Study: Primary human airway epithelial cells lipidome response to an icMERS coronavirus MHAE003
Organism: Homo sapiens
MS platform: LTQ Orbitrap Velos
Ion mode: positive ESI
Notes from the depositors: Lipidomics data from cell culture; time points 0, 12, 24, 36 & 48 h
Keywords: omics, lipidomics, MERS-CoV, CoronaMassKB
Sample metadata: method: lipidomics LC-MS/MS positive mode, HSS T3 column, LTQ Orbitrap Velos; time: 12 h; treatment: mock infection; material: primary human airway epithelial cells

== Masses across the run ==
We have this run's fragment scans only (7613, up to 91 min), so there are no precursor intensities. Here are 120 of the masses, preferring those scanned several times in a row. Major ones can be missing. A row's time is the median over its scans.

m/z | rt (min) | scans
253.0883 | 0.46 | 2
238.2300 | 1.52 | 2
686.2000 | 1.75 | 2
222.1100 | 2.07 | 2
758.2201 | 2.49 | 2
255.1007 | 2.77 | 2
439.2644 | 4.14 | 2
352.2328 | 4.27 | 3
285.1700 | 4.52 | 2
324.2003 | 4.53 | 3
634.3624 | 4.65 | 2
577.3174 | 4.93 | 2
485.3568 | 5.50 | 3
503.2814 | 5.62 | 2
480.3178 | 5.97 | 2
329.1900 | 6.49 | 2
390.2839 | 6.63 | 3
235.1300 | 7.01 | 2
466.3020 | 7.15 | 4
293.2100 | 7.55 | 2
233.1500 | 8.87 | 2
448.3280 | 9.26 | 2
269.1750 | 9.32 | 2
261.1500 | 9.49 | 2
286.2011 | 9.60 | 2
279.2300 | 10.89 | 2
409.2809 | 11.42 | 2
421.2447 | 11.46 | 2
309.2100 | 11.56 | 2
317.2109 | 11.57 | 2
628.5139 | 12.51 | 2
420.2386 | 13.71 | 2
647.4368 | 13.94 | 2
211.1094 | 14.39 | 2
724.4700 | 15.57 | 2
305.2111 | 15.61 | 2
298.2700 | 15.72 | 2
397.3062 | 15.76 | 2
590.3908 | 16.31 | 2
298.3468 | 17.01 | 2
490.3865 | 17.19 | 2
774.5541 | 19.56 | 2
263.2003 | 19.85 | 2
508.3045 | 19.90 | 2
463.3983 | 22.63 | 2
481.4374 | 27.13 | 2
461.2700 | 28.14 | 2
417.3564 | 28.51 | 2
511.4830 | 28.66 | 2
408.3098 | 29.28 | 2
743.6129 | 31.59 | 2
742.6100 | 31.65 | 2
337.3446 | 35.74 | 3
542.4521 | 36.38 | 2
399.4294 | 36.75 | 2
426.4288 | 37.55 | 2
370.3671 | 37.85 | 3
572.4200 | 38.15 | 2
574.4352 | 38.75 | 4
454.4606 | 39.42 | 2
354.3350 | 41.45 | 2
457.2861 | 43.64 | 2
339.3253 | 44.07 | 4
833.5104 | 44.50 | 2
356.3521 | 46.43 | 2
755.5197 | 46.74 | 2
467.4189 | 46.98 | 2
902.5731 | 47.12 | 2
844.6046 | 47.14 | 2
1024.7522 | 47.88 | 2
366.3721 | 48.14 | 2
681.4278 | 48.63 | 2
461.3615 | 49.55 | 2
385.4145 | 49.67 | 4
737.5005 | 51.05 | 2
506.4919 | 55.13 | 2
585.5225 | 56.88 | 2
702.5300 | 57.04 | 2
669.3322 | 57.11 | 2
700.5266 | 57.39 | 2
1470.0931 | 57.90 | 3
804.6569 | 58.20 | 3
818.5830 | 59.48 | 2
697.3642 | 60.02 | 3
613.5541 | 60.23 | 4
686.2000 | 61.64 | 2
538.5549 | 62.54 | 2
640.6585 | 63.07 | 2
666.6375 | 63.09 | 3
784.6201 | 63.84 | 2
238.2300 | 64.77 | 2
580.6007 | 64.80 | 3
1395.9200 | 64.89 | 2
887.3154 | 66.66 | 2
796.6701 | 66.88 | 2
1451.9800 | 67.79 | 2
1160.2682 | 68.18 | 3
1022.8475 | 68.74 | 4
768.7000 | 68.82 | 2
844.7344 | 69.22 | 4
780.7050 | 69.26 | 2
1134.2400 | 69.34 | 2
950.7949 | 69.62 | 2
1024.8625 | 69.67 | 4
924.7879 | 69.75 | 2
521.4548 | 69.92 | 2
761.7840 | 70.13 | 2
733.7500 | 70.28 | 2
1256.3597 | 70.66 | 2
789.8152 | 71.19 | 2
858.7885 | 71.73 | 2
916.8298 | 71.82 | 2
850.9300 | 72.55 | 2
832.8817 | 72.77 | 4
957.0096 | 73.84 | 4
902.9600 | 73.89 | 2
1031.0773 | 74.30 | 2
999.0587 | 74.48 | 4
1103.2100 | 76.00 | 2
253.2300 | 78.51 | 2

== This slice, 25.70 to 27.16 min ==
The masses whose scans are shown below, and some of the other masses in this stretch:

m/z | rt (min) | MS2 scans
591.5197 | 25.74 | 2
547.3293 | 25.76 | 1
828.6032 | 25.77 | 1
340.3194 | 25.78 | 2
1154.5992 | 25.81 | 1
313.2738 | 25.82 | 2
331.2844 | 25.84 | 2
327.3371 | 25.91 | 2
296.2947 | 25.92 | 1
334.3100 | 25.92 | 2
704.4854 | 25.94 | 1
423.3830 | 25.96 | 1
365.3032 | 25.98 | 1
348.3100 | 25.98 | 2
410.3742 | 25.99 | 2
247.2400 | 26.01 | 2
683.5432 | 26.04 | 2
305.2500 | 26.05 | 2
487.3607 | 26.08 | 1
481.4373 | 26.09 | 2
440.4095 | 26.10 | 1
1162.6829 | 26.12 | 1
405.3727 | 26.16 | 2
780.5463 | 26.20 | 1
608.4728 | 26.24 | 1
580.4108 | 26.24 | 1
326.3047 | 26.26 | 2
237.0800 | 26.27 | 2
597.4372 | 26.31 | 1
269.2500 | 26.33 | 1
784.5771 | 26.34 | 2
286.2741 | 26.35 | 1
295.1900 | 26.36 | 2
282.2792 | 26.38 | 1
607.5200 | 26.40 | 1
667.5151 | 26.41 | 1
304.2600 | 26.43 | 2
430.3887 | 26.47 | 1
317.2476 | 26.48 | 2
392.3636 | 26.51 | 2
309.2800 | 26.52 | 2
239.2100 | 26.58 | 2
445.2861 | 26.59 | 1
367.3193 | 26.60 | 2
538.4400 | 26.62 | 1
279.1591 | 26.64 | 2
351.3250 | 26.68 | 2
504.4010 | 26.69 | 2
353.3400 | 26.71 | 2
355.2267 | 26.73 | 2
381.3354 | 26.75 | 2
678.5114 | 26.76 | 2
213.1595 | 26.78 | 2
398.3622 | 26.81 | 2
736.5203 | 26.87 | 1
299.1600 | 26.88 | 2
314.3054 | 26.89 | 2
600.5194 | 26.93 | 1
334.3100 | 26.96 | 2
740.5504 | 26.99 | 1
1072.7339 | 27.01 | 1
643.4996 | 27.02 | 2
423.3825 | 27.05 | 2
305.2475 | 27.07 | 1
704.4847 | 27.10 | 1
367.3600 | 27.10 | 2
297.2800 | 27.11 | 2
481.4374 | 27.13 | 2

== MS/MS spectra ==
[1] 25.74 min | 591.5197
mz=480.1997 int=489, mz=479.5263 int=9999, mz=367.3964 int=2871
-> Likely inorganic or metal-containing ion.

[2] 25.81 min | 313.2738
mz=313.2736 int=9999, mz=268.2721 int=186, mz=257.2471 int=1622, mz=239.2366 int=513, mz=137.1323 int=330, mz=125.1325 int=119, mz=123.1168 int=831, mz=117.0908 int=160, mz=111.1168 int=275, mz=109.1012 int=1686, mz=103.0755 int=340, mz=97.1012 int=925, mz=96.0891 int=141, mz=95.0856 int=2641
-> Probably MG 16:0, C19H38O4, as [M+H-H2O]+.
Peak assignments: 95.0856 = C7H11+; 97.1012 = C7H13+; 103.0755 = C5H11O2+; 109.1012 = C8H13+; 111.1168 = C8H15+; 117.0908 = C6H13O2+ (C13H24O lost); 123.1168 = C9H15+ (C10H22O3 lost); 125.1325 = C9H17+ (C10H20O3 lost); 137.1323 = C10H17+ (C9H20O3 lost); 239.2366 = C16H31O+ (C3H6O2 lost); 257.2471 = C16H33O2+ (C3H4O lost); 313.2736 = C19H37O3+ precursor

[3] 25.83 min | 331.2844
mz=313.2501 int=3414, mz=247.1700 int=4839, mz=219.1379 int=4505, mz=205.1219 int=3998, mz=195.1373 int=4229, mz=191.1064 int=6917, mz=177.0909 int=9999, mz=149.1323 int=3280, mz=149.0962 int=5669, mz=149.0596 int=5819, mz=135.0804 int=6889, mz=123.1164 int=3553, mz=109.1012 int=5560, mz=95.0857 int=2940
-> Likely formula C19H38O4 ([M+H]+, ion C19H39O4+).

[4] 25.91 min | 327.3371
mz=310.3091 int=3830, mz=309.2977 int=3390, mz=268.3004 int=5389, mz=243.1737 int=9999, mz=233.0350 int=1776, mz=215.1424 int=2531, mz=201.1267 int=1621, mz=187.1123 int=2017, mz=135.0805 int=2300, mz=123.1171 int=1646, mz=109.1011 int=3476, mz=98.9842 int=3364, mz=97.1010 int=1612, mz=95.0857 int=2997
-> Low-mass fragments fit 123.1171 C9H15+, 109.1011 C8H13+, 97.1010 C7H13+, 95.0857 C7H11+. No formula scored well. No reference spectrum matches.

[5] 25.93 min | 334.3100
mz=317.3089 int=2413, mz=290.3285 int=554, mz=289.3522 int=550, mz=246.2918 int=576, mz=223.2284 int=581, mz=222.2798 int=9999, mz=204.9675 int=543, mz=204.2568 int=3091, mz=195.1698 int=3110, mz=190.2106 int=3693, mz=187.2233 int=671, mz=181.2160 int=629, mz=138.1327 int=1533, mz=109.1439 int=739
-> Ion formula C22H40NO+; adduct and structure open. This scan alone may not settle the call.

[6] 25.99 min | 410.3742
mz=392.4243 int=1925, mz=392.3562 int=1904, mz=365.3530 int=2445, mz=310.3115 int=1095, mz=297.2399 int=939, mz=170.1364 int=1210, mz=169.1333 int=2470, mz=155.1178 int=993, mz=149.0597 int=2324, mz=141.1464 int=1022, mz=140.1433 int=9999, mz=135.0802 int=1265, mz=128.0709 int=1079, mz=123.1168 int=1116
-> Losses from the precursor: CH3NO to 365.3530. Low-mass fragments fit 140.1433 C9H18N+, 123.1168 C9H15+. No formula scored well. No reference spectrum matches.

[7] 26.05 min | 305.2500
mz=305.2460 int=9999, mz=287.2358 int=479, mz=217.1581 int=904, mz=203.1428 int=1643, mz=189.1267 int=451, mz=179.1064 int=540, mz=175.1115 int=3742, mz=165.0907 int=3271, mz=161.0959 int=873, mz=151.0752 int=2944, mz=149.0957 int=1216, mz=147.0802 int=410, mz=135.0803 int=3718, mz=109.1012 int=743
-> Ion formula probably C20H33O2+.
Peak assignments: 109.1012 = C8H13+ (C12H20O2 lost); 135.0803 = C9H11O+ (C11H22O lost); 147.0802 = C10H11O+ (C10H22O lost); 149.0957 = C10H13O+ (C10H20O lost); 151.0752 = C9H11O2+ (C11H22 lost); 161.0959 = C11H13O+ (C9H20O lost); 165.0907 = C10H13O2+ (C10H20 lost); 175.1115 = C12H15O+ (C8H18O lost); 179.1064 = C11H15O2+ (C9H18 lost); 189.1267 = C13H17O+ (C7H16O lost); 203.1428 = C14H19O+ (C6H14O lost); 217.1581 = C15H21O+ (C5H12O lost); 287.2358 = C20H31O+ (H2O lost); 305.2460 = C20H33O2+ precursor

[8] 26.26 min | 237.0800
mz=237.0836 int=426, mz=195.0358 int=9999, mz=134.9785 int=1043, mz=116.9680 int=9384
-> Likely inorganic or metal-containing ion.

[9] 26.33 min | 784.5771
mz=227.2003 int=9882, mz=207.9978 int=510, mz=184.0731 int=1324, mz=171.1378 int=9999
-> Likely CCCCCCCCCCCC(=O)OCCOCCOCCOCCOCCOCCOCCOCCOCCOCCOC(=O)CCCCCCC or a close isomer (C40H78O13, [M+NH4]+). Likely class: Glycerolipids.
Peak assignments: 171.1378 = C10H19O2+; 227.2003 = C14H27O2+

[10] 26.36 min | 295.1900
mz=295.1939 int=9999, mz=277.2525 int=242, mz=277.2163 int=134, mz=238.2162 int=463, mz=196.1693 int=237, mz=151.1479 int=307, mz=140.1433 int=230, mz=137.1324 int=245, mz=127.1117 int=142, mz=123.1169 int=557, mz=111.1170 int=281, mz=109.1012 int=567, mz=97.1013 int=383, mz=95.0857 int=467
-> Low-mass fragments fit 151.1479 C11H19+, 140.1433 C9H18N+, 137.1324 C10H17+, 123.1169 C9H15+, 111.1170 C8H15+, 109.1012 C8H13+, 97.1013 C7H13+, 95.0857 C7H11+. No formula scored well. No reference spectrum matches.

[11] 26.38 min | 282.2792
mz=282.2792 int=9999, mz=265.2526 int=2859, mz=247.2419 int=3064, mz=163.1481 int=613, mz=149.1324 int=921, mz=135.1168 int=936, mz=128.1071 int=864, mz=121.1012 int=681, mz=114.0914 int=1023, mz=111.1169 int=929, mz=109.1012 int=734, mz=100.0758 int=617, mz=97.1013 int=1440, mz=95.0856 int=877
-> [M+H]+ of FA 18:1 amide, C18H35NO; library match, given at the level the spectrum supports. Double-bond position and branching are not determined. (fatty acid amide).
Peak assignments: 95.0856 = C7H11+ (C11H25NO lost); 97.1013 = C7H13+ (C11H23NO lost); 100.0758 = C5H10NO+ (C13H26 lost); 109.1012 = C8H13+ (C10H23NO lost); 111.1169 = C8H15+ (C10H21NO lost); 114.0914 = C6H12NO+ (C12H24 lost); 121.1012 = C9H13+; 128.1071 = C7H14NO+ (C11H22 lost); 135.1168 = C10H15+; 149.1324 = C11H17+; 247.2419 = C18H31+ (H2O + NH3 lost); 265.2526 = C18H33O+ (NH3 lost); 282.2792 = C18H36NO+ precursor

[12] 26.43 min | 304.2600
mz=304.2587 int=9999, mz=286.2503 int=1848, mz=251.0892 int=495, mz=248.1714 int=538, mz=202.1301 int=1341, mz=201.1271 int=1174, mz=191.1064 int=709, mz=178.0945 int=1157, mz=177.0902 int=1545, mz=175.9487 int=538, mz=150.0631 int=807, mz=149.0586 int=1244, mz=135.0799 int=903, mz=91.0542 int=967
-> Appears at about the same time as scan 11, and the two masses fit one molecule, C18H35NO, as [M+H]+ there and [M+Na]+ here. That would make the ion C18H35NNaO+.

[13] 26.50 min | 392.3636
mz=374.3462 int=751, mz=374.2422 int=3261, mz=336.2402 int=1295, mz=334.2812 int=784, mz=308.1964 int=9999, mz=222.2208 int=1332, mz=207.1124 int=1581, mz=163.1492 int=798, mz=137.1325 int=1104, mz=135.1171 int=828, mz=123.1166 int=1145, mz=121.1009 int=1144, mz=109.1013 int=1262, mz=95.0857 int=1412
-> Ion formula probably C24H46N3O+. This scan alone may not settle the call.

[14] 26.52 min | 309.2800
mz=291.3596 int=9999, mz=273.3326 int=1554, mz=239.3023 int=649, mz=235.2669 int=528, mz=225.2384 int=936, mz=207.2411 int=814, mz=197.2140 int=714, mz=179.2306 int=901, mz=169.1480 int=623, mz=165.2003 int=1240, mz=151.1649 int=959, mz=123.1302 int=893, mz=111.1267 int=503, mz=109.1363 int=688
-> Ion formula C20H37O2+; adduct and structure open. This scan alone may not settle the call. Some main peaks are unassigned, so the spectrum may be mixed.

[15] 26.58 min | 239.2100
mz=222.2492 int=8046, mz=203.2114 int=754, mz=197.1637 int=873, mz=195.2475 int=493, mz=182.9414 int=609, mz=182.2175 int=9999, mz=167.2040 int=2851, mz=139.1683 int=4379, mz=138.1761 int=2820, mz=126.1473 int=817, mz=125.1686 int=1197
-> Ion formula C14H27N2O+; adduct and structure open. This scan alone may not settle the call. Some main peaks are unassigned, so the spectrum may be mixed.

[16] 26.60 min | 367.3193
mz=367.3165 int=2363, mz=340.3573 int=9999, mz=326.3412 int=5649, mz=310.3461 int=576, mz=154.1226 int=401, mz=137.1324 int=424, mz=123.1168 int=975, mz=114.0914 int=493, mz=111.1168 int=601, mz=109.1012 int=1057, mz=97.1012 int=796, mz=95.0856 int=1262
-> Ion formula C23H43O3+; adduct and structure open. This scan alone may not settle the call. Some main peaks are unassigned, so the spectrum may be mixed.

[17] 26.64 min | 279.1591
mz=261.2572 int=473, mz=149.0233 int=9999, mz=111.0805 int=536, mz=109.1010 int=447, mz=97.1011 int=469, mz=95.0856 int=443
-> Likely formula C16H22O4 ([M+H]+, ion C16H23O4+). Likely class: Benzene and substituted derivatives.
Peak assignments: 95.0856 = C7H11+ (C9H12O4 lost); 97.1011 = C7H13+ (C9H10O4 lost); 109.1010 = C8H13+ (C8H10O4 lost); 111.0805 = C7H11O+ (C9H12O3 lost); 149.0233 = C8H5O3+ (C8H18O lost)
Possible structures for C16H22O4 [M+H]+ (probability): Dibutyl phthalate, CCCCOC(=O)c1ccccc1C(=O)OCCCC 17%; Diisobutyl phthalate, CC(C)COC(=O)c1ccccc1C(=O)OCC(C)C 11%; Octyl hydrogen phthalate, CCCCCCCCOC(=O)c1ccccc1C(=O)O 6%; MEHP, CCCCC(CC)COC(=O)c1ccccc1C(=O)O 4%; other 62%

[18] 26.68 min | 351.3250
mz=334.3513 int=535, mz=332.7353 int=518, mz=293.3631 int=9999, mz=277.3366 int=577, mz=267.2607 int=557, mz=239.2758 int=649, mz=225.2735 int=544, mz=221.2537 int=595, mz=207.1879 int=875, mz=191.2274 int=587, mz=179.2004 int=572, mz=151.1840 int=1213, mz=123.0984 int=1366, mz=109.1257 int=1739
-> Ion formula C23H43O2+; adduct and structure open. This scan alone may not settle the call. Some main peaks are unassigned, so the spectrum may be mixed.

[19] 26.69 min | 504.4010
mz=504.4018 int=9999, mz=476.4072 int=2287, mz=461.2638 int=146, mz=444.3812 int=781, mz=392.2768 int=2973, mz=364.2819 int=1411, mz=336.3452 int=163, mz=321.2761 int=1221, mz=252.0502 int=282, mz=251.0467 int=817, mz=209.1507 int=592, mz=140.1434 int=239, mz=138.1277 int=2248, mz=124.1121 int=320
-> Losses from the precursor: CO to 476.4072, C2H4O2 to 444.3812. Low-mass fragments fit 140.1434 C9H18N+, 138.1277 C9H16N+, 124.1121 C8H14N+. Tentative formulas, best first: C26H54N3O6+ 0.13. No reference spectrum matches.

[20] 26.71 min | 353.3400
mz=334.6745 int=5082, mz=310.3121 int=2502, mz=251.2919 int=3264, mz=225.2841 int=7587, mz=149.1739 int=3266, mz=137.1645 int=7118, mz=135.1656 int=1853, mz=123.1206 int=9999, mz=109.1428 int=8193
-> Ion formula C23H45O2+; adduct and structure open. This scan alone may not settle the call. Some main peaks are unassigned, so the spectrum may be mixed.

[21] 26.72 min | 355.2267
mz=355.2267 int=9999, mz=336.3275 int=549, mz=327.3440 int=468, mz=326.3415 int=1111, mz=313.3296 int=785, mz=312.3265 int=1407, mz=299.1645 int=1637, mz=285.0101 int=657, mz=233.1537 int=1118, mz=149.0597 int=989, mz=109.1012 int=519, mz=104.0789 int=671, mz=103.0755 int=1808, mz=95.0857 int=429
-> Likely formula C23H30O3 ([M+H]+, ion C23H31O3+).
Peak assignments: 95.0857 = C7H11+; 103.0755 = C5H11O2+; 109.1012 = C8H13+; 149.0597 = C9H9O2+; 233.1537 = C15H21O2+ (C8H10O lost); 299.1645 = C19H23O3+ (C4H8 lost); 355.2267 = C23H31O3+ precursor

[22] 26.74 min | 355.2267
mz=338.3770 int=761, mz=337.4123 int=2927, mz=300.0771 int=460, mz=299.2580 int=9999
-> Ion formula probably C23H31O3+. This scan alone may not settle the call. Some main peaks are unassigned, so the spectrum may be mixed.

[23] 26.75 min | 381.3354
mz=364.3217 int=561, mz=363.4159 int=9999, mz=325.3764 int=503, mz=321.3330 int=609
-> Ion formula C24H45O3+; adduct and structure open. This scan alone may not settle the call. Some main peaks are unassigned, so the spectrum may be mixed.

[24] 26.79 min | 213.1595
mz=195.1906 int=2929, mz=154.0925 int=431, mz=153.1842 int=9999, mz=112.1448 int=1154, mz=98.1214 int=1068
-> Ion formula probably C11H21N2O2+. Some main peaks are unassigned, so the spectrum may be mixed.

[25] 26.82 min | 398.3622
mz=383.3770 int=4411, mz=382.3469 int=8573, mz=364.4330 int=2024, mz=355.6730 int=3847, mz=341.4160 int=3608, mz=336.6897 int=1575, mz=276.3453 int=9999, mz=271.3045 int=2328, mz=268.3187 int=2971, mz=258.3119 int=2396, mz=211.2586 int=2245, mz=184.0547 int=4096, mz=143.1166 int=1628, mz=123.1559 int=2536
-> Ion formula C24H48NO3+; adduct and structure open. This scan alone may not settle the call. Some main peaks are unassigned, so the spectrum may be mixed.

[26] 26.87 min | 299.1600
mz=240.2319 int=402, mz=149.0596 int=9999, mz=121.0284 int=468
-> Tentative formulas, best first: C14H23N2O5+ 0.34. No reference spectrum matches.

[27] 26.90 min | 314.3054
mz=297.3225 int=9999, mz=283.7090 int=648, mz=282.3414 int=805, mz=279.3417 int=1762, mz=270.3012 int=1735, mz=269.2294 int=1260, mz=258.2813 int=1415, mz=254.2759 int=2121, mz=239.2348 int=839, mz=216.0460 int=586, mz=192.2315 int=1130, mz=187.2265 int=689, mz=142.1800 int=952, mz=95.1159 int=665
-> Ion formula probably C19H40NO2+.

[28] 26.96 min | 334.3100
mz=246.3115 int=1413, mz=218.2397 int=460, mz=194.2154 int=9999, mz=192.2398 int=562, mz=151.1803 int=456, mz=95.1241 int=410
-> Ion formula C22H40NO+; adduct and structure open. This scan alone may not settle the call. Some main peaks are unassigned, so the spectrum may be mixed.

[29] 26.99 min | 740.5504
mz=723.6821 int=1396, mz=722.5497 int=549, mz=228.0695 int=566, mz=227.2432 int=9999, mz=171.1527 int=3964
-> Ion formula probably C38H78NO12+. This scan alone may not settle the call. Some main peaks are unassigned, so the spectrum may be mixed.

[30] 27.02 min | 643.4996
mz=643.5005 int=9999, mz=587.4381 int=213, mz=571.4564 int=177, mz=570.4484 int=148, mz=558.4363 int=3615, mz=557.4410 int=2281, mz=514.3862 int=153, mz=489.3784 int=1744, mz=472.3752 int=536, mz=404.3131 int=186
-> Likely inorganic or metal-containing ion. This scan alone may not settle the call.

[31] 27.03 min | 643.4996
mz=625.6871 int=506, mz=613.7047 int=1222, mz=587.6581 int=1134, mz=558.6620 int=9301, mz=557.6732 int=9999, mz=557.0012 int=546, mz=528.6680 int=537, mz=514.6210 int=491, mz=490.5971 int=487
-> Likely inorganic or metal-containing ion. This scan alone may not settle the call.

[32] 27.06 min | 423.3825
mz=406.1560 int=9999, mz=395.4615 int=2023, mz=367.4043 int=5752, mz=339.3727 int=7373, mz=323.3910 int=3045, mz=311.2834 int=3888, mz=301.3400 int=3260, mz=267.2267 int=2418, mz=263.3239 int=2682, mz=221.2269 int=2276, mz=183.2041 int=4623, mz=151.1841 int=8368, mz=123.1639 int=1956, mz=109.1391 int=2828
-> Ion formula C27H51O3+; adduct and structure open. This scan alone may not settle the call. Some main peaks are unassigned, so the spectrum may be mixed.

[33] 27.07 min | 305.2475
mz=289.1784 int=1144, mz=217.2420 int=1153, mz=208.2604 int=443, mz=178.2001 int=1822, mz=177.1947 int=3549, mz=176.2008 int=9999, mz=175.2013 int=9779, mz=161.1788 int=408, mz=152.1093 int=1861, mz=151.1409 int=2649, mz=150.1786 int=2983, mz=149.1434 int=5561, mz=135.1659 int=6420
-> Ion formula C20H33O2+; adduct and structure open. This scan alone may not settle the call. Some main peaks are unassigned, so the spectrum may be mixed.

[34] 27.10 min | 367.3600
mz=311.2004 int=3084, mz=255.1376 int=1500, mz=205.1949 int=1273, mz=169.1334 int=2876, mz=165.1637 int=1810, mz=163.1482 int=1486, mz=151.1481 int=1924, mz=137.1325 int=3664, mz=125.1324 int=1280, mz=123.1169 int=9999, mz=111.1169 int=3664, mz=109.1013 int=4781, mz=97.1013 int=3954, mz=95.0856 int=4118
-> Low-mass fragments fit 165.1637 C12H21+, 163.1482 C12H19+, 151.1481 C11H19+, 137.1325 C10H17+, 125.1324 C9H17+, 123.1169 C9H15+, 111.1169 C8H15+, 109.1013 C8H13+, 97.1013 C7H13+, 95.0856 C7H11+. No formula scored well. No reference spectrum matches.

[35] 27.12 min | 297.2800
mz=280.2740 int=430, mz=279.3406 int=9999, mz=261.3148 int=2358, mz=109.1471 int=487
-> Ion formula C19H37O2+; adduct and structure open. This scan alone may not settle the call. Some main peaks are unassigned, so the spectrum may be mixed.

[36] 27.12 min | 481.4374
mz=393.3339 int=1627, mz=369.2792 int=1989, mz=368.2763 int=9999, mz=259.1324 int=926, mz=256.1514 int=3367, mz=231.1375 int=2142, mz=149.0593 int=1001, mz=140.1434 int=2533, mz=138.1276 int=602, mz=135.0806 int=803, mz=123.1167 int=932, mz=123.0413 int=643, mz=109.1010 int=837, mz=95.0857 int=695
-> Low-mass fragments fit 140.1434 C9H18N+, 138.1276 C9H16N+, 123.1167 C9H15+, 109.1010 C8H13+, 95.0857 C7H11+. No formula scored well. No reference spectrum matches.

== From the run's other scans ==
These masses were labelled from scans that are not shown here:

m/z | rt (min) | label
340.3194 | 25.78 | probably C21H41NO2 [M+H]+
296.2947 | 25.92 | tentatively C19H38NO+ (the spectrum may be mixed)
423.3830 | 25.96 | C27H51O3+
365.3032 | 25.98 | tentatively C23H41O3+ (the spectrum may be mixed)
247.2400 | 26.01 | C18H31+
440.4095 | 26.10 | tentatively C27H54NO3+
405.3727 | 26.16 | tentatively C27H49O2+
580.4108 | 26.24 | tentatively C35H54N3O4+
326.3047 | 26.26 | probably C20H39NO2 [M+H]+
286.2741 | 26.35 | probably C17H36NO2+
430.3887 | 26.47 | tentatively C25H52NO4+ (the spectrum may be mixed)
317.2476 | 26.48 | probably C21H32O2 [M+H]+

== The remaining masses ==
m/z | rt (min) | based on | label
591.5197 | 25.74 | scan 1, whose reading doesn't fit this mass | not assigned
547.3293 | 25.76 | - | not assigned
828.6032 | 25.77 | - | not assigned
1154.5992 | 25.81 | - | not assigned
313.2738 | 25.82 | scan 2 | likely MG 16:0, C19H38O4 [M+H-H2O]+
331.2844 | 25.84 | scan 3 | probably C19H38O4 [M+H]+
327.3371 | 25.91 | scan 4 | not assigned
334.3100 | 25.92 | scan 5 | probably C22H40NO+
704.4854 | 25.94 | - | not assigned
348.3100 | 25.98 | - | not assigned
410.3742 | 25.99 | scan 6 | not assigned
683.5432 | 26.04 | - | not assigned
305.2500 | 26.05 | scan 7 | tentatively C20H33O2+
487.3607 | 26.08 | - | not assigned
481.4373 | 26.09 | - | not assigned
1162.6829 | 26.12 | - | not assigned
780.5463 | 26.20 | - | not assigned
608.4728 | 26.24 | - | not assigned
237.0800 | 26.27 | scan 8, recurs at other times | probably an inorganic or metal-containing ion (perhaps background, or a peak's tail)
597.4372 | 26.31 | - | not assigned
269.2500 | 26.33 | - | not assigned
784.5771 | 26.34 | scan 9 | likely CCCCCCCCCCCC(=O)OCCOCCOCCOCCOCCOCCOCCOCCOCCOCCOC(=O)CCCCCCC or an isomer, C40H78O13 [M+NH4]+, usually a lab contaminant
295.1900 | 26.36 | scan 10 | not assigned
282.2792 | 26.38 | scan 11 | putatively FA 18:1 amide, C18H35NO [M+H]+, usually a lab contaminant
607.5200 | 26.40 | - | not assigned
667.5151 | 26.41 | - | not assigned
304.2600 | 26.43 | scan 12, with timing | probably [M+Na]+ of the molecule that gives 282.2792 (putatively FA 18:1 amide), usually a lab contaminant
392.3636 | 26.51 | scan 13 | tentatively C24H46N3O+
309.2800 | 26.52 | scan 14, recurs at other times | probably C20H37O2+ (the spectrum may be mixed) (perhaps background, or a peak's tail)
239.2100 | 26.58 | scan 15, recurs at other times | probably C14H27N2O+ (the spectrum may be mixed) (perhaps background, or a peak's tail)
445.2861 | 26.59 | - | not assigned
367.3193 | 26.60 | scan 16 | probably C23H43O3+ (the spectrum may be mixed)
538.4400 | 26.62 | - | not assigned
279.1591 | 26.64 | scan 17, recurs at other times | probably C16H22O4 [M+H]+ (perhaps background, or a peak's tail)
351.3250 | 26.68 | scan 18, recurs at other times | probably C23H43O2+ (the spectrum may be mixed) (perhaps background, or a peak's tail)
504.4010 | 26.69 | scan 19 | not assigned
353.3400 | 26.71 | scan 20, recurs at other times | probably C23H45O2+ (the spectrum may be mixed) (perhaps background, or a peak's tail)
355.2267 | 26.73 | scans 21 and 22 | probably C23H30O3 [M+H]+
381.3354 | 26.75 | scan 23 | probably C24H45O3+ (the spectrum may be mixed)
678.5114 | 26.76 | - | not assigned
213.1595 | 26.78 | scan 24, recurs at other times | tentatively C11H21N2O2+ (the spectrum may be mixed) (perhaps background, or a peak's tail)
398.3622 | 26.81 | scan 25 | probably C24H48NO3+ (the spectrum may be mixed)
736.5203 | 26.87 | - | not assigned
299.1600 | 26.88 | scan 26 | not assigned
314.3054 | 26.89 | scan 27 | tentatively C19H40NO2+
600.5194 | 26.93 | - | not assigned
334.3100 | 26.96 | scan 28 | probably C22H40NO+ (the spectrum may be mixed)
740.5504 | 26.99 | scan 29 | tentatively C38H78NO12+ (the spectrum may be mixed)
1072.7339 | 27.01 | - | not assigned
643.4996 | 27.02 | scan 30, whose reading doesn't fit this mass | not assigned
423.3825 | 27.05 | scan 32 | probably C27H51O3+ (the spectrum may be mixed)
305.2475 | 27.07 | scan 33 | probably C20H33O2+ (the spectrum may be mixed)
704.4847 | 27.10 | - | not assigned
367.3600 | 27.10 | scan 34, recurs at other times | not assigned (perhaps background, or a peak's tail)
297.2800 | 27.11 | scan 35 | probably C19H37O2+ (the spectrum may be mixed)
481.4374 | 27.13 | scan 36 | not assigned

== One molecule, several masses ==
- At 26.38 min, 2 masses probably come from one molecule, putatively FA 18:1 amide (C18H35NO), usually a lab contaminant: 282.2792 [M+H]+ and 304.2600 [M+Na]+.